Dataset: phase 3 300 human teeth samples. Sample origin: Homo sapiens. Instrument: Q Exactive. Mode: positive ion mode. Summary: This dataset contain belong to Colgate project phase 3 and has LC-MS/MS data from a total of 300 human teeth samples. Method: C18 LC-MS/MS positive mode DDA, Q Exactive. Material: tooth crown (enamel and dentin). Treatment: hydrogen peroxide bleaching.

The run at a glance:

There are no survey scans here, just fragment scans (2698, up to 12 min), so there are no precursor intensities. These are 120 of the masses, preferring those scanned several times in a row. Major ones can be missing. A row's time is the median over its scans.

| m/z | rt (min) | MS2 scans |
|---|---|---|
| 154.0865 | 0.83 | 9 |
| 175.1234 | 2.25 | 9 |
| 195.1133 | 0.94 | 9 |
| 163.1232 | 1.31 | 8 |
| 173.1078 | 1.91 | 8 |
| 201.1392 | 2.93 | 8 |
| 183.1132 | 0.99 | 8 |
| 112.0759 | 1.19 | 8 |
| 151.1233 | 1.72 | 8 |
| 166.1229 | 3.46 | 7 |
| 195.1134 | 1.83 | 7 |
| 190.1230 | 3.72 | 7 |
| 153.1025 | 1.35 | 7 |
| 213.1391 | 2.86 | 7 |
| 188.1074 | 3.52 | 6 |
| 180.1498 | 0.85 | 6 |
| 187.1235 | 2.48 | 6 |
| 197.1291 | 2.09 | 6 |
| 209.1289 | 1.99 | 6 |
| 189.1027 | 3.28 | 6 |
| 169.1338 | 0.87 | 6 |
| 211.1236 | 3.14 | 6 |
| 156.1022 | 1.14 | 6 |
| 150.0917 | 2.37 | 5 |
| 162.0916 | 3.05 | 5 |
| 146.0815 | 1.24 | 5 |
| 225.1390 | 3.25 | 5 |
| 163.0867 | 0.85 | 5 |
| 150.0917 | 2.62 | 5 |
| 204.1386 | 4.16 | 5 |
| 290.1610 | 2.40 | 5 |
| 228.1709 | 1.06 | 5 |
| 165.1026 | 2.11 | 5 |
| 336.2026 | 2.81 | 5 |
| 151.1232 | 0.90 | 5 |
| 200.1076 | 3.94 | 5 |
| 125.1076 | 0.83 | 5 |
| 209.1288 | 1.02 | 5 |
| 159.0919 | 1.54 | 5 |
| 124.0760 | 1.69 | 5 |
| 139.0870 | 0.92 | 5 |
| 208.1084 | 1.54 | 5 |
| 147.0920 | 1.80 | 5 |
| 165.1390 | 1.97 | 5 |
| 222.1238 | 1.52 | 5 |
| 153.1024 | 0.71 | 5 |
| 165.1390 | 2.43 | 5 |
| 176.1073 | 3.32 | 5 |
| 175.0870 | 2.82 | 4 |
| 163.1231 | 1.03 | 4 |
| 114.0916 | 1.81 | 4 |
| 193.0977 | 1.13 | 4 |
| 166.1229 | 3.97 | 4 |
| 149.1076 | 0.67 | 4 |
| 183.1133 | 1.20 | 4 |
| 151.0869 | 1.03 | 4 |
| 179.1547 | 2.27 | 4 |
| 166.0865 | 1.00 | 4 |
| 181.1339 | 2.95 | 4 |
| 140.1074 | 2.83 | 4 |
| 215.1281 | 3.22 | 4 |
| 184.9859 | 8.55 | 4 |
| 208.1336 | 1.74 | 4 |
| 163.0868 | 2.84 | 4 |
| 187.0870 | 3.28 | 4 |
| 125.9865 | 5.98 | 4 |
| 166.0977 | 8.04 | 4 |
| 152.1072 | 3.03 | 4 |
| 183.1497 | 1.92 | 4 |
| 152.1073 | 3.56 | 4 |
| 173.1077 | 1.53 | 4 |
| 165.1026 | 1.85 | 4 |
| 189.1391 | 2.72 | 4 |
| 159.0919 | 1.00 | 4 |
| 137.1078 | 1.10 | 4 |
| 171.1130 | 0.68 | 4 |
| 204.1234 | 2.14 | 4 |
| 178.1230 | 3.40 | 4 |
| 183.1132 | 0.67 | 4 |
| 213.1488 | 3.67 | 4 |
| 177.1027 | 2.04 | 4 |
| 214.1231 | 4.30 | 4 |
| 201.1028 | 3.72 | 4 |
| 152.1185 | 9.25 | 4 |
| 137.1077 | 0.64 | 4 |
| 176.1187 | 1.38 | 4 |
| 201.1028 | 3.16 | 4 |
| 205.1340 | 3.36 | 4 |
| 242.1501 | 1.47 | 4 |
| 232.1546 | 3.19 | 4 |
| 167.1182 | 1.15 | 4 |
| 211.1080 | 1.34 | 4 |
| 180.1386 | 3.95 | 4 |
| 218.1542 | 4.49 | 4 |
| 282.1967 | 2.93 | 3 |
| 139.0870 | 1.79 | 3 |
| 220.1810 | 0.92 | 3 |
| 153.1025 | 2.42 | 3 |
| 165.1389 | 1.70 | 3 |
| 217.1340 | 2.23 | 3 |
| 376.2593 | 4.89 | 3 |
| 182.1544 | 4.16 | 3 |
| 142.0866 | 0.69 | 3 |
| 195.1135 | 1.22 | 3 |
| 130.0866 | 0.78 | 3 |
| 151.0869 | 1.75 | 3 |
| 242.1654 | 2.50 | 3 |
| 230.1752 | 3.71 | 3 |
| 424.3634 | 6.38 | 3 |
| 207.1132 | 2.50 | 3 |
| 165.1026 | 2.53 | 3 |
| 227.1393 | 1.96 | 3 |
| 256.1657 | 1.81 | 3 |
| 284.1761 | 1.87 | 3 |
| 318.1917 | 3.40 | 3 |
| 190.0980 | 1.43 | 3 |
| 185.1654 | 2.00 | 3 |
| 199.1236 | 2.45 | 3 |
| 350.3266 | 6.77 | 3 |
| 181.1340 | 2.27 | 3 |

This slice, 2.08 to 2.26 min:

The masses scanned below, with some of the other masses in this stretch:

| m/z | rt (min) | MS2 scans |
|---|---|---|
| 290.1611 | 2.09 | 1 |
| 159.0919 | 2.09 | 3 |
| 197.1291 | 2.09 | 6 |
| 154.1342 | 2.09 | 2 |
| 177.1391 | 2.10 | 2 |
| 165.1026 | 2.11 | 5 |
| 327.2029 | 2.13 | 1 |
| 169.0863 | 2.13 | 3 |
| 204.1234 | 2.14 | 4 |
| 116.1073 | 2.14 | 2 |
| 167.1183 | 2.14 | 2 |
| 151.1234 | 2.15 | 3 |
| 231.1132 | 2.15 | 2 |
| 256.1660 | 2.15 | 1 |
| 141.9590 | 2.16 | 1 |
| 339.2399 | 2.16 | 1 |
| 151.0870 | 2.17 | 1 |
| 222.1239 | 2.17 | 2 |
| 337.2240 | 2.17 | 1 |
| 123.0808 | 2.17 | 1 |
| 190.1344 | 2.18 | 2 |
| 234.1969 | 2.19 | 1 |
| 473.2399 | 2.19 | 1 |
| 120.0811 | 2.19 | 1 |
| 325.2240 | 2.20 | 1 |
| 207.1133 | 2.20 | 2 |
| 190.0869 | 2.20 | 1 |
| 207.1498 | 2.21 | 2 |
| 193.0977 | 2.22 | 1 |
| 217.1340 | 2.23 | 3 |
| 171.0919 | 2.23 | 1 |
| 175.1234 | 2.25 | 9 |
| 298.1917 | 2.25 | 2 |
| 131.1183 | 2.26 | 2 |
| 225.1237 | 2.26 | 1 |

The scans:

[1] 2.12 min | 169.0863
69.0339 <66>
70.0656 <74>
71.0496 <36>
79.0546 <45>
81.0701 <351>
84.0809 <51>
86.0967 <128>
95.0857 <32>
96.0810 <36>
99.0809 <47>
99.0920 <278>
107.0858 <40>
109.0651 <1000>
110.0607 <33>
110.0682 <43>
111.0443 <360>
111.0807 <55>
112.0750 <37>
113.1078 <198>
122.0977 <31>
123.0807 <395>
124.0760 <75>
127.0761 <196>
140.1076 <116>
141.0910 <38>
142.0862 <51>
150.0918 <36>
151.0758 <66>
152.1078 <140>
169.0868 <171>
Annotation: Neutral losses: C2H2O to 127.0761, CH2O2 to 123.0807, C2H4O2 to 109.0651. Small ions: 127.0761 C7H11O2+, 124.0760 C7H10NO+, 123.0807 C8H11O+, 111.0807 C7H11O+, 111.0443 C6H7O2+, 109.0651 C7H9O+, 99.0920 C5H11N2+, 81.0701 C6H9+, 69.0339 C4H5O+.

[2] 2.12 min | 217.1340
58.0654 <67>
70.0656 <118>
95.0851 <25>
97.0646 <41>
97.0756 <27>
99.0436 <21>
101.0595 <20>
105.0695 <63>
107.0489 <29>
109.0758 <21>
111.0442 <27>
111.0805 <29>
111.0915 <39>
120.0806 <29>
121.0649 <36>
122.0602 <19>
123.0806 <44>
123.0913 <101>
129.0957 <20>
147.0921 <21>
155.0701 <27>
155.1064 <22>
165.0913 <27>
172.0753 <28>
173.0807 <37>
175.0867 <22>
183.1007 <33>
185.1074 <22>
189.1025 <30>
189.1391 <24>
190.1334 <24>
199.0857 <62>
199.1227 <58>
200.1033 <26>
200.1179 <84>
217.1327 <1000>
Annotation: C13H17N2O+; most likely C13H16N2O as [M+H]+. No structure assigned. A better scan would help confirm this.
Peak formulas, by exact mass: 58.0654 = C3H8N+ | 70.0656 = C4H8N+ | 95.0851 = C7H11+ | 97.0646 = C6H9O+ | 97.0756 = C5H9N2+ | 105.0695 = C8H9+ | 107.0489 = C7H7O+ | 109.0758 = C6H9N2+ | 111.0805 = C7H11O+ | 111.0915 = C6H11N2+ | 120.0806 = C8H10N+ (C5H7NO lost) | 121.0649 = C8H9O+ (C5H8N2 lost) | 122.0602 = C7H8NO+ (C6H9N lost) | 123.0806 = C8H11O+ (C5H6N2 lost) | 123.0913 = C7H11N2+ (C6H6O lost) | 147.0921 = C9H11N2+ (C4H6O lost) | 172.0753 = C11H10NO+ (C2H7N lost) | 175.0867 = C10H11N2O+ (C3H6 lost) | 185.1074 = C12H13N2+ (CH4O lost) | 189.1025 = C11H13N2O+ (C2H4 lost) | 189.1391 = C12H17N2+ (CO lost) | 199.1227 = C13H15N2+ (H2O lost) | 217.1327 = C13H17N2O+ precursor

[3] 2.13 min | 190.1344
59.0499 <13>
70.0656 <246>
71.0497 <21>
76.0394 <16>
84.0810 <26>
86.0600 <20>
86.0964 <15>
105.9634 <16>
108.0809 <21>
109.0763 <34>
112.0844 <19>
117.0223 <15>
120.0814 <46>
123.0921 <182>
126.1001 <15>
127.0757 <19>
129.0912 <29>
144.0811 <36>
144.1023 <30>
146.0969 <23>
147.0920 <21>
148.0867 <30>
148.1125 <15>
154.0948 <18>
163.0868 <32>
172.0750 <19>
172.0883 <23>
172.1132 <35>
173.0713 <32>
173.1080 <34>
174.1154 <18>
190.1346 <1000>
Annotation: C11H16N3+; most likely C11H15N3 as [M+H]+. No structure assigned. A better scan would help confirm this.
Peak formulas, by exact mass: 70.0656 = C4H8N+ | 84.0810 = C5H10N+ | 86.0964 = C5H12N+ | 108.0809 = C7H10N+ (C4H6N2 lost) | 109.0763 = C6H9N2+ (C5H7N lost) | 120.0814 = C8H10N+ (C3H6N2 lost) | 123.0921 = C7H11N2+ (C4H5N lost) | 144.0811 = C10H10N+ (CH6N2 lost) | 146.0969 = C10H12N+ (CH4N2 lost) | 147.0920 = C9H11N2+ (C2H5N lost) | 148.0867 = C8H10N3+ (C3H6 lost) | 148.1125 = C10H14N+ (CH2N2 lost) | 173.1080 = C11H13N2+ (NH3 lost) | 190.1346 = C11H16N3+ precursor

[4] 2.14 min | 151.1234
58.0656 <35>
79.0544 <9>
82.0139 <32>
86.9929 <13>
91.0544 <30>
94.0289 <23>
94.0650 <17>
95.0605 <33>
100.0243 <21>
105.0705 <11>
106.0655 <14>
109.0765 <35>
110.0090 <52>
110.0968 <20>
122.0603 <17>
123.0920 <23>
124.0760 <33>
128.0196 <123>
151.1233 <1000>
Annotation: Ion formula probably C9H15N2+. A better scan would help confirm this.

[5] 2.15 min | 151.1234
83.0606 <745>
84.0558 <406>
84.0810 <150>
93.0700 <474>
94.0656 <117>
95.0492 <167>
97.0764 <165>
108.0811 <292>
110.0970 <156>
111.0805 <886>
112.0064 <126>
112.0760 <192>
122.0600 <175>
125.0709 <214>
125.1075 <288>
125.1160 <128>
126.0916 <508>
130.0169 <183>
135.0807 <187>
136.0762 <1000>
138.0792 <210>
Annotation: Ion formula C9H15N2+; adduct and structure open. A better scan would help confirm this. Some main peaks are unassigned, so the spectrum may be mixed.

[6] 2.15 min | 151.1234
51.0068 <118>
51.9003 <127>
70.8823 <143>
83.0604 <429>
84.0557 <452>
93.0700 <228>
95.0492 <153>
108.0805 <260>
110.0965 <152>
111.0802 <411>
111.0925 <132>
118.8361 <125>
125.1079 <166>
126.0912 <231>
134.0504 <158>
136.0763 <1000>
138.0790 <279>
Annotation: Ion formula C9H15N2+; adduct and structure open. A better scan would help confirm this. Some main peaks are unassigned, so the spectrum may be mixed.

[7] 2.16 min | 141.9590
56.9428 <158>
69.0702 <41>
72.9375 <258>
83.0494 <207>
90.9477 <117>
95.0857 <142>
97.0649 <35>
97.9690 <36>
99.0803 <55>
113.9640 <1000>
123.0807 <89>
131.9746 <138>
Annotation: Reads as iron adduct ion (FeC3H4NO2+).

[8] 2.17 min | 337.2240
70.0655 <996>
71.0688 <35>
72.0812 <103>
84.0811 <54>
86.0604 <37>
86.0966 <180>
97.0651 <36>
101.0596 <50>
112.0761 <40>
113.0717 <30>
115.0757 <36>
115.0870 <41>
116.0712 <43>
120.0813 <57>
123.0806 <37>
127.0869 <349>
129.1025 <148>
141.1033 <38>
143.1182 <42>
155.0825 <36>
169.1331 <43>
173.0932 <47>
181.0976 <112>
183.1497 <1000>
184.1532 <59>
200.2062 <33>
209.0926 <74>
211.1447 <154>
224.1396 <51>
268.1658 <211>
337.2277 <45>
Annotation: Ion formula probably C17H29N4O3+. Another ion of the same compound would help confirm this.
Peak formulas, by exact mass: 70.0655 = C4H8N+ | 72.0812 = C4H10N+ | 84.0811 = C5H10N+ | 86.0966 = C5H12N+ | 101.0596 = C5H9O2+ | 115.0870 = C5H11N2O+ | 116.0712 = C5H10NO2+ | 120.0813 = C8H10N+ | 127.0869 = C6H11N2O+ | 129.1025 = C6H13N2O+ | 143.1182 = C7H15N2O+ | 169.1331 = C9H17N2O+ | 173.0932 = C7H13N2O3+ | 181.0976 = C9H13N2O2+ | 183.1497 = C10H19N2O+ | 209.0926 = C10H13N2O3+ | 211.1447 = C11H19N2O2+ | 224.1396 = C11H18N3O2+ | 268.1658 = C13H22N3O3+ (C4H7N lost) | 337.2277 = C17H29N4O3+ precursor

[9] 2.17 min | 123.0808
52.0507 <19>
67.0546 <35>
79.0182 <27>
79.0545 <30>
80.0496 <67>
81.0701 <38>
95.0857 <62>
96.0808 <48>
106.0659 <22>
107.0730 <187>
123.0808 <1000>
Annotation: Ion formula C8H11O+; adduct and structure open. Possibly formed in the source.

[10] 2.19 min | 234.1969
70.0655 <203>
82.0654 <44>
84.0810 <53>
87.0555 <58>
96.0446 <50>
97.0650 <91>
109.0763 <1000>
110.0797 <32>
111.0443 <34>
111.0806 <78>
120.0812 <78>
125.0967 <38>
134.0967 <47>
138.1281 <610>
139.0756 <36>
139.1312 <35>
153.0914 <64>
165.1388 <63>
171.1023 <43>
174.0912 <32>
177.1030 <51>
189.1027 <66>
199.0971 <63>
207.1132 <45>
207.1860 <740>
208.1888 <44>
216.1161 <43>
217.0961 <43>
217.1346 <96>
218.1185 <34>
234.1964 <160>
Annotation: Ion formula probably C14H24N3+.
Peak formulas, by exact mass: 70.0655 = C4H8N+ | 82.0654 = C5H8N+ | 84.0810 = C5H10N+ | 109.0763 = C6H9N2+ | 120.0812 = C8H10N+ | 134.0967 = C9H12N+ | 138.1281 = C9H16N+ (C5H8N2 lost) | 165.1388 = C10H17N2+ (C4H7N lost) | 207.1860 = C13H23N2+ (HCN lost) | 234.1964 = C14H24N3+ precursor

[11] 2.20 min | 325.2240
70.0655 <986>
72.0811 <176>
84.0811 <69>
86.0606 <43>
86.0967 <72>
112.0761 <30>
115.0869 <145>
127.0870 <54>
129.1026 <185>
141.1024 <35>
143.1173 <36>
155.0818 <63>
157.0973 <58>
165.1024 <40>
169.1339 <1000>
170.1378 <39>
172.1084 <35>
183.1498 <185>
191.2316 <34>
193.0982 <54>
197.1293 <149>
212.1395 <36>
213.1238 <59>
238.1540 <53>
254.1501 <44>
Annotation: C16H29N4O3+; most likely C16H28N4O3 as [M+H]+. No structure assigned.
Peak formulas, by exact mass: 70.0655 = C4H8N+ | 72.0811 = C4H10N+ | 84.0811 = C5H10N+ | 86.0606 = C4H8NO+ | 86.0967 = C5H12N+ | 115.0869 = C5H11N2O+ | 127.0870 = C6H11N2O+ | 129.1026 = C6H13N2O+ | 155.0818 = C7H11N2O2+ | 157.0973 = C7H13N2O2+ | 169.1339 = C9H17N2O+ | 183.1498 = C10H19N2O+ | 193.0982 = C10H13N2O2+ | 197.1293 = C10H17N2O2+ | 213.1238 = C10H17N2O3+ | 254.1501 = C12H20N3O3+ (C4H9N lost)

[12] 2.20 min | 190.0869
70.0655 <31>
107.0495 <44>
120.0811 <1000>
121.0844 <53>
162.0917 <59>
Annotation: Ion formula probably C11H12NO2+.
Possible structures (probability): 0.11 N-acetylphenylalanine, CC(=O)NC(Cc1ccccc1)C(=O)O as [M+H-H2O]+ | 0.04 4-benzyl-2-methyl-4H-1,3-oxazol-5-one, CC1=NC(Cc2ccccc2)C(=O)O1 as [M+H]+ | 0.85 not listed
Peak formulas, by exact mass: 107.0495 = C7H7O+ (C4H5NO lost) | 120.0811 = C8H10N+ (C3H2O2 lost) | 162.0917 = C10H12NO+ (CO lost)

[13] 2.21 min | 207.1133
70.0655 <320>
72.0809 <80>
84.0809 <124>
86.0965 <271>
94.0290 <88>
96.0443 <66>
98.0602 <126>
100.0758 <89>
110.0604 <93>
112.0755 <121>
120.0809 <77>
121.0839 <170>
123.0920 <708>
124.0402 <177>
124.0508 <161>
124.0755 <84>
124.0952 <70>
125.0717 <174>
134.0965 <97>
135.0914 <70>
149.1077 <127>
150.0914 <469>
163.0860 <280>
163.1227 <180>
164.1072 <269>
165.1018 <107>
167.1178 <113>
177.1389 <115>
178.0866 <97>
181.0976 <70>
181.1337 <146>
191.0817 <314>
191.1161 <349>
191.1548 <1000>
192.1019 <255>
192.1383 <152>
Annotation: Ion formula probably C11H15N2O2+.
Peak formulas, by exact mass: 70.0655 = C4H8N+ | 72.0809 = C4H10N+ | 84.0809 = C5H10N+ | 86.0965 = C5H12N+ | 94.0290 = C5H4NO+ | 96.0443 = C5H6NO+ | 98.0602 = C5H8NO+ | 100.0758 = C5H10NO+ | 110.0604 = C6H8NO+ (C5H7NO lost) | 112.0755 = C6H10NO+ (C5H5NO lost) | 120.0809 = C8H10N+ (C3H5NO2 lost) | 123.0920 = C7H11N2+ (C4H4O2 lost) | 124.0402 = C6H6NO2+ (C5H9N lost) | 124.0755 = C7H10NO+ (C4H5NO lost) | 125.0717 = C6H9N2O+ (C5H6O lost) | 134.0965 = C9H12N+ (C2H3NO2 lost) | 135.0914 = C8H11N2+ (C3H4O2 lost) | 149.1077 = C9H13N2+ (C2H2O2 lost) | 150.0914 = C9H12NO+ (C2H3NO lost) | 163.1227 = C10H15N2+ (CO2 lost) | 164.1072 = C10H14NO+ (HNCO lost) | 165.1018 = C9H13N2O+ (C2H2O lost) | 178.0866 = C10H12NO2+ (CH3N lost) | 181.0976 = C9H13N2O2+ (C2H2 lost) | 191.0817 = C10H11N2O2+ (CH4 lost)

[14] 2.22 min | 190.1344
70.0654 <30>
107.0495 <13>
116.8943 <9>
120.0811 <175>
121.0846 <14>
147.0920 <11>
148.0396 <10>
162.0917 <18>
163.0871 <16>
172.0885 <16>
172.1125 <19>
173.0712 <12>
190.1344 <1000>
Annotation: Ion formula C11H16N3+; adduct and structure open. A better scan would help confirm this.
Peak formulas, by exact mass: 70.0654 = C4H8N+ | 120.0811 = C8H10N+ (C3H6N2 lost) | 147.0920 = C9H11N2+ (C2H5N lost) | 190.1344 = C11H16N3+ precursor

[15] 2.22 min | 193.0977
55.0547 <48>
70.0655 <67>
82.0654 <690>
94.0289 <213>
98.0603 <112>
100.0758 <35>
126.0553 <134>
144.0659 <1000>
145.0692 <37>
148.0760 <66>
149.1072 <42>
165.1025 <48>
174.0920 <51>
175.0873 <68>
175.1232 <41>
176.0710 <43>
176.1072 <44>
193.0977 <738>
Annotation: Ion formula probably C10H13N2O2+.
Peak formulas, by exact mass: 55.0547 = C4H7+ | 70.0655 = C4H8N+ | 82.0654 = C5H8N+ | 94.0289 = C5H4NO+ (C5H9NO lost) | 98.0603 = C5H8NO+ (C5H5NO lost) | 126.0553 = C6H8NO2+ (C4H5N lost) | 148.0760 = C9H10NO+ (CH3NO lost) | 149.1072 = C9H13N2+ (CO2 lost) | 165.1025 = C9H13N2O+ (CO lost) | 175.0873 = C10H11N2O+ (H2O lost) | 176.0710 = C10H10NO2+ (NH3 lost) | 193.0977 = C10H13N2O2+ precursor

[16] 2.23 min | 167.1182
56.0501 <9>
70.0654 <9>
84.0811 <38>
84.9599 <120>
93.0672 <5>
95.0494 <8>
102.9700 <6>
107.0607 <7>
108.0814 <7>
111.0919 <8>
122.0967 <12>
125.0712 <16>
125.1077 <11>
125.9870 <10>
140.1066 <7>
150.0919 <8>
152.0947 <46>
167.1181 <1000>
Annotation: C9H15N2O+; most likely C9H14N2O as [M+H]+. No structure assigned.

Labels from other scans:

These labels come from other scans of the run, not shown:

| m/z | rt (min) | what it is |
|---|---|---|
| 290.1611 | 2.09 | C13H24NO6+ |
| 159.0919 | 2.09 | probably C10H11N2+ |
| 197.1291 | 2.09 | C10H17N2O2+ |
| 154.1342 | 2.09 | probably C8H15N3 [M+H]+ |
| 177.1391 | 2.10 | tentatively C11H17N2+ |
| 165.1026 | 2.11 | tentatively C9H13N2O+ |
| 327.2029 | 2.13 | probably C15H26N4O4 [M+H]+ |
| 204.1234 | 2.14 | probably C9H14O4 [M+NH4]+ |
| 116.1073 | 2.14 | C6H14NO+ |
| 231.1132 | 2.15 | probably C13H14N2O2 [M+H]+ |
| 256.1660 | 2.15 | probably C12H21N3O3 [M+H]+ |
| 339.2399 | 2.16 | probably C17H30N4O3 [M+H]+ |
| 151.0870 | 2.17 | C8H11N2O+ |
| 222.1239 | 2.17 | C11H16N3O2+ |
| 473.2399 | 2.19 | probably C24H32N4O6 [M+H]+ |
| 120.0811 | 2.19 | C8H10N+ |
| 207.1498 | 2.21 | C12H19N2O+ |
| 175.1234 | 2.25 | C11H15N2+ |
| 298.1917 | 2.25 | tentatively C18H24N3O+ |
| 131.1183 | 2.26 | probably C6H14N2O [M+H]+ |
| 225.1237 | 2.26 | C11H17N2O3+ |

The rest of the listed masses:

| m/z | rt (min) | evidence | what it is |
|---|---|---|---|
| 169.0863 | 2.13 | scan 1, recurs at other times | unassigned (perhaps background, or a peak's tail) |
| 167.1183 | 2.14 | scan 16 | probably C9H14N2O [M+H]+ |
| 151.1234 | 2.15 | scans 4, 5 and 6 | tentatively C9H15N2+ |
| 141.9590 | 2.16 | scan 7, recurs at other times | probably an iron adduct ion (perhaps background, or a peak's tail) |
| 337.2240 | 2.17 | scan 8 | tentatively C17H29N4O3+ |
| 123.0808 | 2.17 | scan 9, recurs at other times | probably C8H11O+ (perhaps background, or a peak's tail) |
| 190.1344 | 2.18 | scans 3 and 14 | probably C11H15N3 [M+H]+ |
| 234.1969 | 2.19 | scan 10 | tentatively C14H24N3+ |
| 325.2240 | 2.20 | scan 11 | probably C16H28N4O3 [M+H]+ |
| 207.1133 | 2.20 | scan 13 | tentatively C11H15N2O2+ |
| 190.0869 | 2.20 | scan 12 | tentatively C11H12NO2+ |
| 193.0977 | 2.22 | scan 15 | tentatively C10H13N2O2+ |
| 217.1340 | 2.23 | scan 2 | probably C13H16N2O [M+H]+ |
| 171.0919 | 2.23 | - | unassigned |